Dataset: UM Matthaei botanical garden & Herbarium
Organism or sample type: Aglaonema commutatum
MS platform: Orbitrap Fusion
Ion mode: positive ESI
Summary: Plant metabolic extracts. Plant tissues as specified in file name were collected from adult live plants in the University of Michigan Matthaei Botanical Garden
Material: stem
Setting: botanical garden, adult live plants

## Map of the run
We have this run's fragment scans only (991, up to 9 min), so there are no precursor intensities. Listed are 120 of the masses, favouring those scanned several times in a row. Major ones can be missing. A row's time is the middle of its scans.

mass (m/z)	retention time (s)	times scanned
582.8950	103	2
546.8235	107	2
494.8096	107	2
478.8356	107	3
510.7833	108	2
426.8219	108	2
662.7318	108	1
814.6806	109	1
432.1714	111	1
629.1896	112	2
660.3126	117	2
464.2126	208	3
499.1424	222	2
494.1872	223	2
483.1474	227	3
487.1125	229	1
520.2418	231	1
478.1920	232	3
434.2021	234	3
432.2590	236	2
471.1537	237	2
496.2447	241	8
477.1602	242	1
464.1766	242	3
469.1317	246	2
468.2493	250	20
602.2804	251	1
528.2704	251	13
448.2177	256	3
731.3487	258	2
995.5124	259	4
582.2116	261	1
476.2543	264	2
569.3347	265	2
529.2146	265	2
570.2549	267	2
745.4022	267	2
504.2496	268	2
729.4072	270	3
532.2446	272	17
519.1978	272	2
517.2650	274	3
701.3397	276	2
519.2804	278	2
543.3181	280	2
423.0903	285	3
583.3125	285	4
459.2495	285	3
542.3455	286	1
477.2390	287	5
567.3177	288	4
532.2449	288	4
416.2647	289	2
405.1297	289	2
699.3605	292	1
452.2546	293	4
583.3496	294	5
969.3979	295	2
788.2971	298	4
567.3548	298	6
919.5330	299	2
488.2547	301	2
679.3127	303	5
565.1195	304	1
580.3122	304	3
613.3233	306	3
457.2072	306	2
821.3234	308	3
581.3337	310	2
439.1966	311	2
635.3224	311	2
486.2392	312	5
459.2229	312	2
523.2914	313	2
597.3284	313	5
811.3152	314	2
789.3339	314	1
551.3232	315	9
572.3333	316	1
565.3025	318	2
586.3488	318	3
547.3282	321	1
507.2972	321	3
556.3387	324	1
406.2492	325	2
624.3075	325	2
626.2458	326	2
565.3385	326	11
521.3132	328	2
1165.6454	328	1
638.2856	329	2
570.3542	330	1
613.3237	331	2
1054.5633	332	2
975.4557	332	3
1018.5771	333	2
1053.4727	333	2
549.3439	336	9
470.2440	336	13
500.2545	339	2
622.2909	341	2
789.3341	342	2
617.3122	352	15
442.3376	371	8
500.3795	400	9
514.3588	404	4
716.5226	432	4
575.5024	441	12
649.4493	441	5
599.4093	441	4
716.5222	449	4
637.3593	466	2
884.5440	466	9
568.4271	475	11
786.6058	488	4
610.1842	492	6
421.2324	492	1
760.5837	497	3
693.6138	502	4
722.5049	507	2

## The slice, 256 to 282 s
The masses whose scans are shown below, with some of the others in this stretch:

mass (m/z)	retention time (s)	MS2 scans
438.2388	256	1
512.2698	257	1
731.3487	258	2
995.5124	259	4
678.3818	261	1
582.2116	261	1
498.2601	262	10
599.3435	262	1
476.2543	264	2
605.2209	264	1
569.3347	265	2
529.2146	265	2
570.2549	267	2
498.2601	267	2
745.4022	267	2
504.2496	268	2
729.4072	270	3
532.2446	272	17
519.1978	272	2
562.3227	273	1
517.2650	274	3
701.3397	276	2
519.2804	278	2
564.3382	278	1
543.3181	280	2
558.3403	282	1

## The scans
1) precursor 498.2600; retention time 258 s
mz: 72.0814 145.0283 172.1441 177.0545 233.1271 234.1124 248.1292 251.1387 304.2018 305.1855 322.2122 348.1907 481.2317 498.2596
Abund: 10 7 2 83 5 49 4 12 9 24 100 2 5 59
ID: Neutral formula C27H35N3O6 ([M+H]+); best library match Di-feruloyl-spermidine, SMILES COc1cc(C=CC(=O)NCCCCNCCCNC(=O)C=Cc2ccc(O)c(OC)c2)ccc1O. (Benzenoids > Phenols).
Annotated peaks: m/z 145.0283 C9H5O2+; m/z 177.0545 C10H9O3+ feruloyl acylium; m/z 234.1124 C13H16NO3+ (*CCCNC(=O)C=Cc1ccc(O)c(OC)c1); m/z 305.1855 C17H25N2O3+; m/z 322.2122 C17H28N3O3+; m/z 498.2596 C27H36N3O6+ precursor

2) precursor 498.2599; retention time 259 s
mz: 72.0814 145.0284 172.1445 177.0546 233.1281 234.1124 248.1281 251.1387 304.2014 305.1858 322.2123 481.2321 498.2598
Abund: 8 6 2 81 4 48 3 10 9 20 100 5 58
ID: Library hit: Di-feruloyl-spermidine; C27H35N3O6; [M+H]+; C(CCNC(=O)C=Cc1ccc(O)c(OC)c1)CNCCCNC(=O)C=Cc1ccc(O)c(OC)c1. (Benzenoids > Phenols).
Annotated peaks: m/z 145.0284 C9H5O2+; m/z 177.0546 C10H9O3+ feruloyl acylium; m/z 234.1124 C13H16NO3+ (*CCCNC(=O)C=Cc1ccc(O)c(OC)c1); m/z 305.1858 C17H25N2O3+; m/z 322.2123 C17H28N3O3+; m/z 498.2598 C27H36N3O6+ precursor

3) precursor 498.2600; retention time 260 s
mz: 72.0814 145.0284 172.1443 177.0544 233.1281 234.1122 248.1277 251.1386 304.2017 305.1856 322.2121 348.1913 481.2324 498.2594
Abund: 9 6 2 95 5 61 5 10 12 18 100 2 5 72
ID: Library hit: Di-feruloyl-spermidine; C27H35N3O6; [M+H]+; COc1cc(C=CC(=O)NCCCCNCCCNC(=O)C=Cc2ccc(O)c(OC)c2)ccc1O. Stereochemistry is not determined.
Annotated peaks: m/z 145.0284 C9H5O2+; m/z 177.0544 C10H9O3+ feruloyl acylium; m/z 234.1122 C13H16NO3+ (*CCCNC(=O)C=Cc1ccc(O)c(OC)c1); m/z 305.1856 C17H25N2O3+; m/z 322.2121 C17H28N3O3+; m/z 498.2594 C27H36N3O6+ precursor

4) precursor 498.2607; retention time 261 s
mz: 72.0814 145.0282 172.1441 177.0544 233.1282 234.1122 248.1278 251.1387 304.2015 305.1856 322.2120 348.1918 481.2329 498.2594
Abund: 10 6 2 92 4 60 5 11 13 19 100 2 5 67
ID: [M+H]+, C27H35N3O6, COc1cc(C=CC(=O)NCCCCNCCCNC(=O)C=Cc2ccc(O)c(OC)c2)ccc1O, Di-feruloyl-spermidine [level 2].
Annotated peaks: m/z 145.0282 C9H5O2+; m/z 177.0544 C10H9O3+ feruloyl acylium; m/z 234.1122 C13H16NO3+ (*CCCNC(=O)C=Cc1ccc(O)c(OC)c1); m/z 305.1856 C17H25N2O3+; m/z 322.2120 C17H28N3O3+; m/z 498.2594 C27H36N3O6+ precursor

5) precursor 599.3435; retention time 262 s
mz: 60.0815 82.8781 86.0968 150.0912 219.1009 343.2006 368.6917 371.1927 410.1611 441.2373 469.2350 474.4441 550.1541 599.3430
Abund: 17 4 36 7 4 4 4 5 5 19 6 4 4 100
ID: Low-mass fragments fit 86.0968 C5H12N+, 60.0815 C3H10N+. Possible markers: 86.0968 (leucine or isoleucine immonium).

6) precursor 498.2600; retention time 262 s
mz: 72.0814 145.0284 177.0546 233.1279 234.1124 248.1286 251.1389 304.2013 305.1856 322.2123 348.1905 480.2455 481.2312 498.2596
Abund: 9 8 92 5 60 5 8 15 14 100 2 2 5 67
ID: Tentative: Di-feruloyl-spermidine (C27H35N3O6, [M+H]+), COc1cc(C=CC(=O)NCCCCNCCCNC(=O)C=Cc2ccc(O)c(OC)c2)ccc1O, or a close isomer.
Annotated peaks: m/z 145.0284 C9H5O2+; m/z 177.0546 C10H9O3+; m/z 234.1124 C13H16NO3+; m/z 305.1856 C17H25N2O3+; m/z 322.2123 C17H28N3O3+; m/z 498.2596 C27H36N3O6+ precursor

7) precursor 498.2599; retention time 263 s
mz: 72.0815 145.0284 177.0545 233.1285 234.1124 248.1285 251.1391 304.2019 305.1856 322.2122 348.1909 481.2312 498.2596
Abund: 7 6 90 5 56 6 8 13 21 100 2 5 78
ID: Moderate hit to Di-feruloyl-spermidine, COc1cc(C=CC(=O)NCCCCNCCCNC(=O)C=Cc2ccc(O)c(OC)c2)ccc1O; C27H35N3O6 as [M+H]+. The formula is firmer than the structure.
Annotated peaks: m/z 145.0284 C9H5O2+; m/z 177.0545 C10H9O3+; m/z 234.1124 C13H16NO3+; m/z 305.1856 C17H25N2O3+; m/z 322.2122 C17H28N3O3+; m/z 498.2596 C27H36N3O6+ precursor

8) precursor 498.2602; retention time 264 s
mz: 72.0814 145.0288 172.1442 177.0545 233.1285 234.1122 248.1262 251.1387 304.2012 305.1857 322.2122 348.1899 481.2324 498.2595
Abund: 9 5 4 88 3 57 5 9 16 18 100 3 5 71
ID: Tentative: Di-feruloyl-spermidine (C27H35N3O6, [M+H]+), COc1cc(C=CC(=O)NCCCCNCCCNC(=O)C=Cc2ccc(O)c(OC)c2)ccc1O, or a close isomer.
Annotated peaks: m/z 145.0288 C9H5O2+; m/z 177.0545 C10H9O3+; m/z 234.1122 C13H16NO3+; m/z 305.1857 C17H25N2O3+; m/z 322.2122 C17H28N3O3+; m/z 498.2595 C27H36N3O6+ precursor

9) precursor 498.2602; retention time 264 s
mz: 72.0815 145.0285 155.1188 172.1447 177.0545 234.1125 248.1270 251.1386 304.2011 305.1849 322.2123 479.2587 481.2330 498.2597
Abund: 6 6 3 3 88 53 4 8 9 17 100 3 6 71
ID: C27H35N3O6, [M+H]+: Di-feruloyl-spermidine or an isomer (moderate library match). COc1cc(C=CC(=O)NCCCCNCCCNC(=O)C=Cc2ccc(O)c(OC)c2)ccc1O.
Annotated peaks: m/z 145.0285 C9H5O2+; m/z 177.0545 C10H9O3+; m/z 234.1125 C13H16NO3+; m/z 305.1849 C17H25N2O3+; m/z 322.2123 C17H28N3O3+; m/z 498.2597 C27H36N3O6+ precursor

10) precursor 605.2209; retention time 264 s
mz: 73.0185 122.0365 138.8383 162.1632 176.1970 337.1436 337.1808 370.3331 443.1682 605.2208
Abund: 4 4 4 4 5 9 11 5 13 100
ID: Best ion formula, uncertain: C28H38NaO13+. Confidence 0.84.
Annotated peaks: m/z 122.0365 C7H6O2+•; m/z 337.1436 C21H21O4+; m/z 337.1808 C22H25O3+; m/z 443.1682 C22H28NaO8+; m/z 605.2208 C28H38NaO13+ precursor

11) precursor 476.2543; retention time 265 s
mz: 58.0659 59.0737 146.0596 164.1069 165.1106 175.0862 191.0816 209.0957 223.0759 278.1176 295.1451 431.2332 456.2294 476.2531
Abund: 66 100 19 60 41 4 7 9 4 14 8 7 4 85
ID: Low-mass fragments fit 58.0659 C3H8N+. Ranked ion formulas (unconfirmed): C28H34N3O4+ 0.29.

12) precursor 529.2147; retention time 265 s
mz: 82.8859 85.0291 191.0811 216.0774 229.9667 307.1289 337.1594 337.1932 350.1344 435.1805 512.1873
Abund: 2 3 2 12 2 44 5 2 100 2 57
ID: Likely formula C22H29N3O11 ([M+NH4]+, ion C22H33N4O11+). Confidence 0.89.
Annotated peaks: m/z 216.0774 C11H10N3O2+; m/z 307.1289 C15H19N2O5+; m/z 337.1594 C13H25N2O8+; m/z 350.1344 C16H20N3O6+; m/z 512.1873 C22H30N3O11+ (loss of NH3)

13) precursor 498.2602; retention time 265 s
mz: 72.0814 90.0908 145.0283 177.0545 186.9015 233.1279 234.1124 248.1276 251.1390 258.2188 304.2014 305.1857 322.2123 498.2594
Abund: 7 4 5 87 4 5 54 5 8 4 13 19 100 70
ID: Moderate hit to Di-feruloyl-spermidine, COc1cc(C=CC(=O)NCCCCNCCCNC(=O)C=Cc2ccc(O)c(OC)c2)ccc1O; C27H35N3O6 as [M+H]+. The formula is firmer than the structure.
Annotated peaks: m/z 145.0283 C9H5O2+; m/z 177.0545 C10H9O3+; m/z 234.1124 C13H16NO3+; m/z 305.1857 C17H25N2O3+; m/z 322.2123 C17H28N3O3+; m/z 498.2594 C27H36N3O6+ precursor

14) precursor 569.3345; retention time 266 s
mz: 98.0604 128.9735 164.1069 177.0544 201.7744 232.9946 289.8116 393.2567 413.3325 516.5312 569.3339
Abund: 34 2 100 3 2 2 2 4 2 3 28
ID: Low-mass fragments fit 98.0604 C5H8NO+. Ranked ion formulas (unconfirmed): C29H50N2O7P+ 0.45.

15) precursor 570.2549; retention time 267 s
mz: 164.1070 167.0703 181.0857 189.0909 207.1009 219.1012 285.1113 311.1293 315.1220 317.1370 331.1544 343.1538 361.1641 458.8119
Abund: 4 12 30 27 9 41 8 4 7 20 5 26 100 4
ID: Tentatively COc1cc(C2Oc3c(OC)cc(CCCO)cc3C2COC2OC(CO)C(O)C(O)C2O)cc(OC)c1O or a related isomer (C27H36O12, [M+NH4]+). Confidence 0.52. Likely class: 2-arylbenzofuran flavonoids.
Annotated peaks: m/z 164.1070 C10H14NO+; m/z 167.0703 C9H11O3+; m/z 181.0857 C10H13O3+; m/z 189.0909 C12H13O2+; m/z 207.1009 C12H15O3+; m/z 219.1012 C13H15O3+; m/z 285.1113 C17H17O4+; m/z 315.1220 C18H19O5+; m/z 317.1370 C18H21O5+; m/z 331.1544 C19H23O5+; m/z 343.1538 C20H23O5+; m/z 361.1641 C20H25O6+

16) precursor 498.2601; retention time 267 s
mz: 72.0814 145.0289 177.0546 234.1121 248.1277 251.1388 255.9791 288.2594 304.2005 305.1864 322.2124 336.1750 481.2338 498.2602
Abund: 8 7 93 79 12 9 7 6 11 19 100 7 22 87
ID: The ion is C27H36N3O6+. Confidence 1.00. Likely class: Phenols.
Annotated peaks: m/z 72.0814 C4H10N+; m/z 145.0289 C9H5O2+; m/z 177.0546 C10H9O3+; m/z 234.1121 C13H16NO3+; m/z 248.1277 C14H18NO3+; m/z 251.1388 C13H19N2O3+; m/z 305.1864 C17H25N2O3+; m/z 322.2124 C17H28N3O3+; m/z 336.1750 C25H22N+; m/z 481.2338 C27H33N2O6+ (loss of NH3); m/z 498.2602 C27H36N3O6+ precursor

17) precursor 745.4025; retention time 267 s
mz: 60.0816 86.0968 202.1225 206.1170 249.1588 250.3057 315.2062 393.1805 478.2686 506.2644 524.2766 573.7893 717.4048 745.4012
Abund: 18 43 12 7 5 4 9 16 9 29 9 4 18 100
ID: Low-mass fragments fit 86.0968 C5H12N+, 60.0816 C3H10N+. Possible markers: 86.0968 (leucine or isoleucine immonium).

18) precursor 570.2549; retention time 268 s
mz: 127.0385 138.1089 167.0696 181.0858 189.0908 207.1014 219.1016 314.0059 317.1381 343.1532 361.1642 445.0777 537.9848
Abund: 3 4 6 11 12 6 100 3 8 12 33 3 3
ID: Likely formula C27H36O12 ([M+NH4]+, ion C27H40NO12+). Confidence 0.99.
Annotated peaks: m/z 167.0696 C9H11O3+; m/z 181.0858 C10H13O3+; m/z 189.0908 C12H13O2+; m/z 207.1014 C12H15O3+; m/z 219.1016 C13H15O3+; m/z 317.1381 C18H21O5+; m/z 343.1532 C20H23O5+; m/z 361.1642 C20H25O6+

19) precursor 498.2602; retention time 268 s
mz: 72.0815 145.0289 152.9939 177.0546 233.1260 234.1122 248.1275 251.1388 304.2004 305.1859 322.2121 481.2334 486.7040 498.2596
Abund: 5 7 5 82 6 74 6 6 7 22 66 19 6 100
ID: The ion is C27H36N3O6+. Confidence 1.00. Likely class: Phenols.
Annotated peaks: m/z 72.0815 C4H10N+; m/z 145.0289 C9H5O2+; m/z 177.0546 C10H9O3+; m/z 234.1122 C13H16NO3+; m/z 248.1275 C14H18NO3+; m/z 251.1388 C13H19N2O3+; m/z 305.1859 C17H25N2O3+; m/z 322.2121 C17H28N3O3+; m/z 481.2334 C27H33N2O6+ (loss of NH3); m/z 498.2596 C27H36N3O6+ precursor

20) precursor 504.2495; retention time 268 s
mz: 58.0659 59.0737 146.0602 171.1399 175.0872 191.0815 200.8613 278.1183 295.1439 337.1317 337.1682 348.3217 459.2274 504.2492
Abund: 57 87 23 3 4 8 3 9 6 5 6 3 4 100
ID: Low-mass fragments fit 58.0659 C3H8N+. Ranked ion formulas (unconfirmed): C29H34N3O5+ 0.17.

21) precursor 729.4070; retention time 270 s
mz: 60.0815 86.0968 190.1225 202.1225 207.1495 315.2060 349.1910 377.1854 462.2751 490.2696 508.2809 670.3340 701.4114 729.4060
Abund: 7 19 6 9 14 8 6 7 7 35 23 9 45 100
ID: Neutral losses: CO to 701.4114, C3H9N to 670.3340. Low-mass fragments fit 86.0968 C5H12N+, 60.0815 C3H10N+. Possible markers: 86.0968 (leucine or isoleucine immonium).

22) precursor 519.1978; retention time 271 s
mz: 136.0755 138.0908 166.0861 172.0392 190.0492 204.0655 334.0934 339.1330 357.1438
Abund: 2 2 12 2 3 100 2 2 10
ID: Neutral losses: C6H10O5 to 357.1438. Ranked ion formulas (unconfirmed): C25H31N2O10+ 0.35.

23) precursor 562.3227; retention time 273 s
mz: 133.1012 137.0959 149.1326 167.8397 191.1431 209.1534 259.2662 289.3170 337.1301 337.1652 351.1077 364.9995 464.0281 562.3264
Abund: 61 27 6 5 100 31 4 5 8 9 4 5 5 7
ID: Best ion formula, uncertain: C27H48NO11+. Another ion of the same compound would help confirm this. Confidence 0.60.
Annotated peaks: m/z 133.1012 C10H13+; m/z 137.0959 C9H13O+; m/z 149.1326 C11H17+; m/z 191.1431 C13H19O+; m/z 209.1534 C13H21O2+; m/z 562.3264 C27H48NO11+ precursor

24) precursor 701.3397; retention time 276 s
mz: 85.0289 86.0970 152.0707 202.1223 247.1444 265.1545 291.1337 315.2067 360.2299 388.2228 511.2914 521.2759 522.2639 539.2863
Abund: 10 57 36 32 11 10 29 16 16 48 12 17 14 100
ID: Neutral losses: C6H10O5 to 539.2863, C6H12O6 to 521.2759. Ranked ion formulas (unconfirmed): C41H47F2N2O6+ 0.84. The first would be C41H46F2N2O6 as [M+H]+. Assuming C41H47F2N2O6+: fragments: 521.2759 C35H35F2N2+, 511.2914 C34H37F2N2+, 291.1337 C15H19N2O4+, 265.1545 C14H21N2O3+, 202.1223 C13H16NO+, 152.0707 C8H10NO2+, 86.0970 C5H12N+, 85.0289 C4H5O2+.

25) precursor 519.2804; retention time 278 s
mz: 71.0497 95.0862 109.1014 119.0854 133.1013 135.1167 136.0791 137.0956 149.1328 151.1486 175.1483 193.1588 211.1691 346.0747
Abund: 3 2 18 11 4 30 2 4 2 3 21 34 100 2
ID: The ion is C25H43O11+. Confidence 0.94.
Annotated peaks: m/z 109.1014 C8H13+; m/z 119.0854 C9H11+; m/z 135.1167 C10H15+; m/z 175.1483 C13H19+; m/z 193.1588 C13H21O+; m/z 211.1691 C13H23O2+

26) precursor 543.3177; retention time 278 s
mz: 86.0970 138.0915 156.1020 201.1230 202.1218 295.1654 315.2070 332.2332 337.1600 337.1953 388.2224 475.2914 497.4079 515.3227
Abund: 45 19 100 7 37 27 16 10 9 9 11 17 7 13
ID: Neutral losses: CO to 515.3227. Low-mass fragments fit 156.1020 C8H14NO2+, 138.0915 C8H12NO+, 86.0970 C5H12N+. Possible markers: 86.0970 (leucine or isoleucine immonium).

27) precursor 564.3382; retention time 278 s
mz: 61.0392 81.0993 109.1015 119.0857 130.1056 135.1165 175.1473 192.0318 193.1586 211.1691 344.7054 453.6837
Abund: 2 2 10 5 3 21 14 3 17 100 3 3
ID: Likely formula C27H46O11 ([M+NH4]+, ion C27H50NO11+). Confidence 0.77.
Annotated peaks: m/z 109.1015 C8H13+; m/z 119.0857 C9H11+; m/z 135.1165 C10H15+; m/z 175.1473 C13H19+; m/z 193.1586 C13H21O+; m/z 211.1691 C13H23O2+

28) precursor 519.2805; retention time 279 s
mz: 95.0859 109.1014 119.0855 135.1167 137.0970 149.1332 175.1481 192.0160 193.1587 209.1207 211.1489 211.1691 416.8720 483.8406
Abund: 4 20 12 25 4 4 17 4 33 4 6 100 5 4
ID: Likely formula C25H42O11 ([M+H]+, ion C25H43O11+). Confidence 0.91. Likely class: Fatty Acyls.
Annotated peaks: m/z 95.0859 C7H11+; m/z 109.1014 C8H13+; m/z 119.0855 C9H11+; m/z 135.1167 C10H15+; m/z 137.0970 C9H13O+; m/z 149.1332 C11H17+; m/z 175.1481 C13H19+; m/z 193.1587 C13H21O+; m/z 211.1489 C16H19+; m/z 211.1691 C13H23O2+

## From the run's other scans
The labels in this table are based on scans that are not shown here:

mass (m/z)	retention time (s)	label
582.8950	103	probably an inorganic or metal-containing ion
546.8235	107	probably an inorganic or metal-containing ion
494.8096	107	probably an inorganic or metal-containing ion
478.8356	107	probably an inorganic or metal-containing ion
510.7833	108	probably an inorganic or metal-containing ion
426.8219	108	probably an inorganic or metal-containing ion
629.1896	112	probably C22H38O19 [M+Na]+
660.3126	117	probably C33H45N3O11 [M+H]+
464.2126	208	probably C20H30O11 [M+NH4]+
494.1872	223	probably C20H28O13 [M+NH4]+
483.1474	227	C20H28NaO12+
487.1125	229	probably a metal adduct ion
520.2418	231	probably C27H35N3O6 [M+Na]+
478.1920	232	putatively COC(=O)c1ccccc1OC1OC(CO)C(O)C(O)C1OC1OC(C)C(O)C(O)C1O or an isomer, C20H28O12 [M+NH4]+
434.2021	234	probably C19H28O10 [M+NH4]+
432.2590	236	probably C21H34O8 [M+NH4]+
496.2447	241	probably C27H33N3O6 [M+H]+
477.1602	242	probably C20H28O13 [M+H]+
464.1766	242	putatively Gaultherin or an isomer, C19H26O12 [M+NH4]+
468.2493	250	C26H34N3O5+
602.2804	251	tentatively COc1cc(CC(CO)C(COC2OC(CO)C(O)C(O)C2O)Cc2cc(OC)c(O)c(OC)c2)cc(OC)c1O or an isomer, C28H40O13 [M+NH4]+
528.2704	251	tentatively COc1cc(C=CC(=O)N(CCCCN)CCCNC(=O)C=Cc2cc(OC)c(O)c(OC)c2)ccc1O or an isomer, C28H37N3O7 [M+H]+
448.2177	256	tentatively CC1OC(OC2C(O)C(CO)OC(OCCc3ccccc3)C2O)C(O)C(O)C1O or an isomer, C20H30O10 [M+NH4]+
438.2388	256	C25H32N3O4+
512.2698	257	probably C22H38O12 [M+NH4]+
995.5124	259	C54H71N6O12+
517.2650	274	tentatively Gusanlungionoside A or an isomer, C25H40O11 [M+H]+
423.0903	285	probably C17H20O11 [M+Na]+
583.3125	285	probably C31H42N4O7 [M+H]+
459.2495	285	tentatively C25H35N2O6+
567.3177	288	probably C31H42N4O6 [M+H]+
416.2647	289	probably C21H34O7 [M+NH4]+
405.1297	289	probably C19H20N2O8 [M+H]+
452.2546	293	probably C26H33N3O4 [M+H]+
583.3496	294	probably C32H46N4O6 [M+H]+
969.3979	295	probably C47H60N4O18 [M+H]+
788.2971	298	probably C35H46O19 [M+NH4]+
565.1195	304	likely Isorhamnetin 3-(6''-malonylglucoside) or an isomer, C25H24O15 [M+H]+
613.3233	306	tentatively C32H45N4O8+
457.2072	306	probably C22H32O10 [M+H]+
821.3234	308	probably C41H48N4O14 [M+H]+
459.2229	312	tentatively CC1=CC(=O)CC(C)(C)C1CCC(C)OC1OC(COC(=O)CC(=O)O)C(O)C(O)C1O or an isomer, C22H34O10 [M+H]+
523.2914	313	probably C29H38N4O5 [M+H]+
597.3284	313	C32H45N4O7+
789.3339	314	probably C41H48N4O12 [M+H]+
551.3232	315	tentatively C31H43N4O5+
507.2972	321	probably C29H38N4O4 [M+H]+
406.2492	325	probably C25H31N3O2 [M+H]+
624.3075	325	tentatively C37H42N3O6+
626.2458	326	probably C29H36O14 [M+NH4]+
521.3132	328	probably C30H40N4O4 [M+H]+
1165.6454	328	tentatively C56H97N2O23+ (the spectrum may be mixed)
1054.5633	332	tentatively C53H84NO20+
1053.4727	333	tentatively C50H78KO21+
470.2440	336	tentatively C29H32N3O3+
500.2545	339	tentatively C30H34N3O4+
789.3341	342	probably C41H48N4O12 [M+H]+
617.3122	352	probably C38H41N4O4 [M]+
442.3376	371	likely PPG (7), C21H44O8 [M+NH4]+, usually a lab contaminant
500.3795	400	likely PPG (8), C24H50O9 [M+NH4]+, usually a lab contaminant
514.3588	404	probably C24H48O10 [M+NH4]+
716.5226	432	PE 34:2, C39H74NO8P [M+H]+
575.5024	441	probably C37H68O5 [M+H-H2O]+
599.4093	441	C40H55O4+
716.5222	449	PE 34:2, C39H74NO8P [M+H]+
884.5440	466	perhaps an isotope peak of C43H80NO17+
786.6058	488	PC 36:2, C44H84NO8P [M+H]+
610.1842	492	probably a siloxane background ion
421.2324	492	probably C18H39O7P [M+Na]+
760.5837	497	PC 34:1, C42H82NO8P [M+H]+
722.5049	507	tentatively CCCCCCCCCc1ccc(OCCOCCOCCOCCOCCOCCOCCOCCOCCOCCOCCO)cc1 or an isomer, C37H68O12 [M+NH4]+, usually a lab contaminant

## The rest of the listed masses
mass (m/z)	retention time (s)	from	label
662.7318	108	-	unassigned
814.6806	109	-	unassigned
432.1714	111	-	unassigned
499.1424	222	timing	probably [M+Na]+ of the molecule that gives 494.1872 (C20H28O13)
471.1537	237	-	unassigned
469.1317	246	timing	probably [M+Na]+ of the molecule that gives 464.1766 (putatively Gaultherin or an isomer)
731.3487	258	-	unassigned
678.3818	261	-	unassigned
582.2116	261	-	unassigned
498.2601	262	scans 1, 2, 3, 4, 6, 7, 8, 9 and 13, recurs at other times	putatively Di-feruloyl-spermidine, C27H35N3O6 [M+H]+ (perhaps background, or a peak's tail)
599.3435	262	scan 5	unassigned
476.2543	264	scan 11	unassigned
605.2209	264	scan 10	tentatively C28H38NaO13+
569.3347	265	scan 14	unassigned
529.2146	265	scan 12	probably C22H29N3O11 [M+NH4]+
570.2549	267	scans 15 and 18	tentatively COc1cc(C2Oc3c(OC)cc(CCCO)cc3C2COC2OC(CO)C(O)C(O)C2O)cc(OC)c1O or an isomer, C27H36O12 [M+NH4]+
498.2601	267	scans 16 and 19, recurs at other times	C27H36N3O6+ (perhaps background, or a peak's tail)
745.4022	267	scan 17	unassigned
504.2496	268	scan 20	unassigned
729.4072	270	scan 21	unassigned
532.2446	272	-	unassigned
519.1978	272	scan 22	unassigned
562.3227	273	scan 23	tentatively C27H48NO11+
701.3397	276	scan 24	unassigned
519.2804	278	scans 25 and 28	probably C25H42O11 [M+H]+
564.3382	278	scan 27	probably C27H46O11 [M+NH4]+
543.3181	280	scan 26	unassigned
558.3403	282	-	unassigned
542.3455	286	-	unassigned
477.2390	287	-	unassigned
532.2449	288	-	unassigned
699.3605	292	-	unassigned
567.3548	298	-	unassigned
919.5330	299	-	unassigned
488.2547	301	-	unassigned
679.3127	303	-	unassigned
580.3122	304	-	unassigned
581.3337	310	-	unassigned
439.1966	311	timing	probably [M+H-H2O]+ of the molecule that gives 457.2072 (C22H32O10)
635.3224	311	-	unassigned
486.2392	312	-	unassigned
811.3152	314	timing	probably [M+Na]+ of the molecule that gives 789.3339 (C41H48N4O12)
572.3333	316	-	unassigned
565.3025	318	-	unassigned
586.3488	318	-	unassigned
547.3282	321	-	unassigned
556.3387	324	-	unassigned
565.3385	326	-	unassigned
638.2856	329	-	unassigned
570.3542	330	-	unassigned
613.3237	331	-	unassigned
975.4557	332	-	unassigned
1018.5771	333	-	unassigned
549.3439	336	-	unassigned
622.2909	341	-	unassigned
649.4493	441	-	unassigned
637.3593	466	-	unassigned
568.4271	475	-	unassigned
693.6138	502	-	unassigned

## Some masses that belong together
- At 223 s, 2 masses probably come from one molecule, C20H28O13: 494.1872 [M+NH4]+ and 499.1424 [M+Na]+.
- At 242 s, 2 masses probably come from one molecule, putatively Gaultherin or an isomer (C19H26O12): 464.1766 [M+NH4]+ and 469.1317 [M+Na]+.
- At 306 s, 2 masses probably come from one molecule, C22H32O10: 457.2072 [M+H]+ and 439.1966 [M+H-H2O]+.
- At 314 s, 2 masses probably come from one molecule, C41H48N4O12: 789.3339 [M+H]+ and 811.3152 [M+Na]+.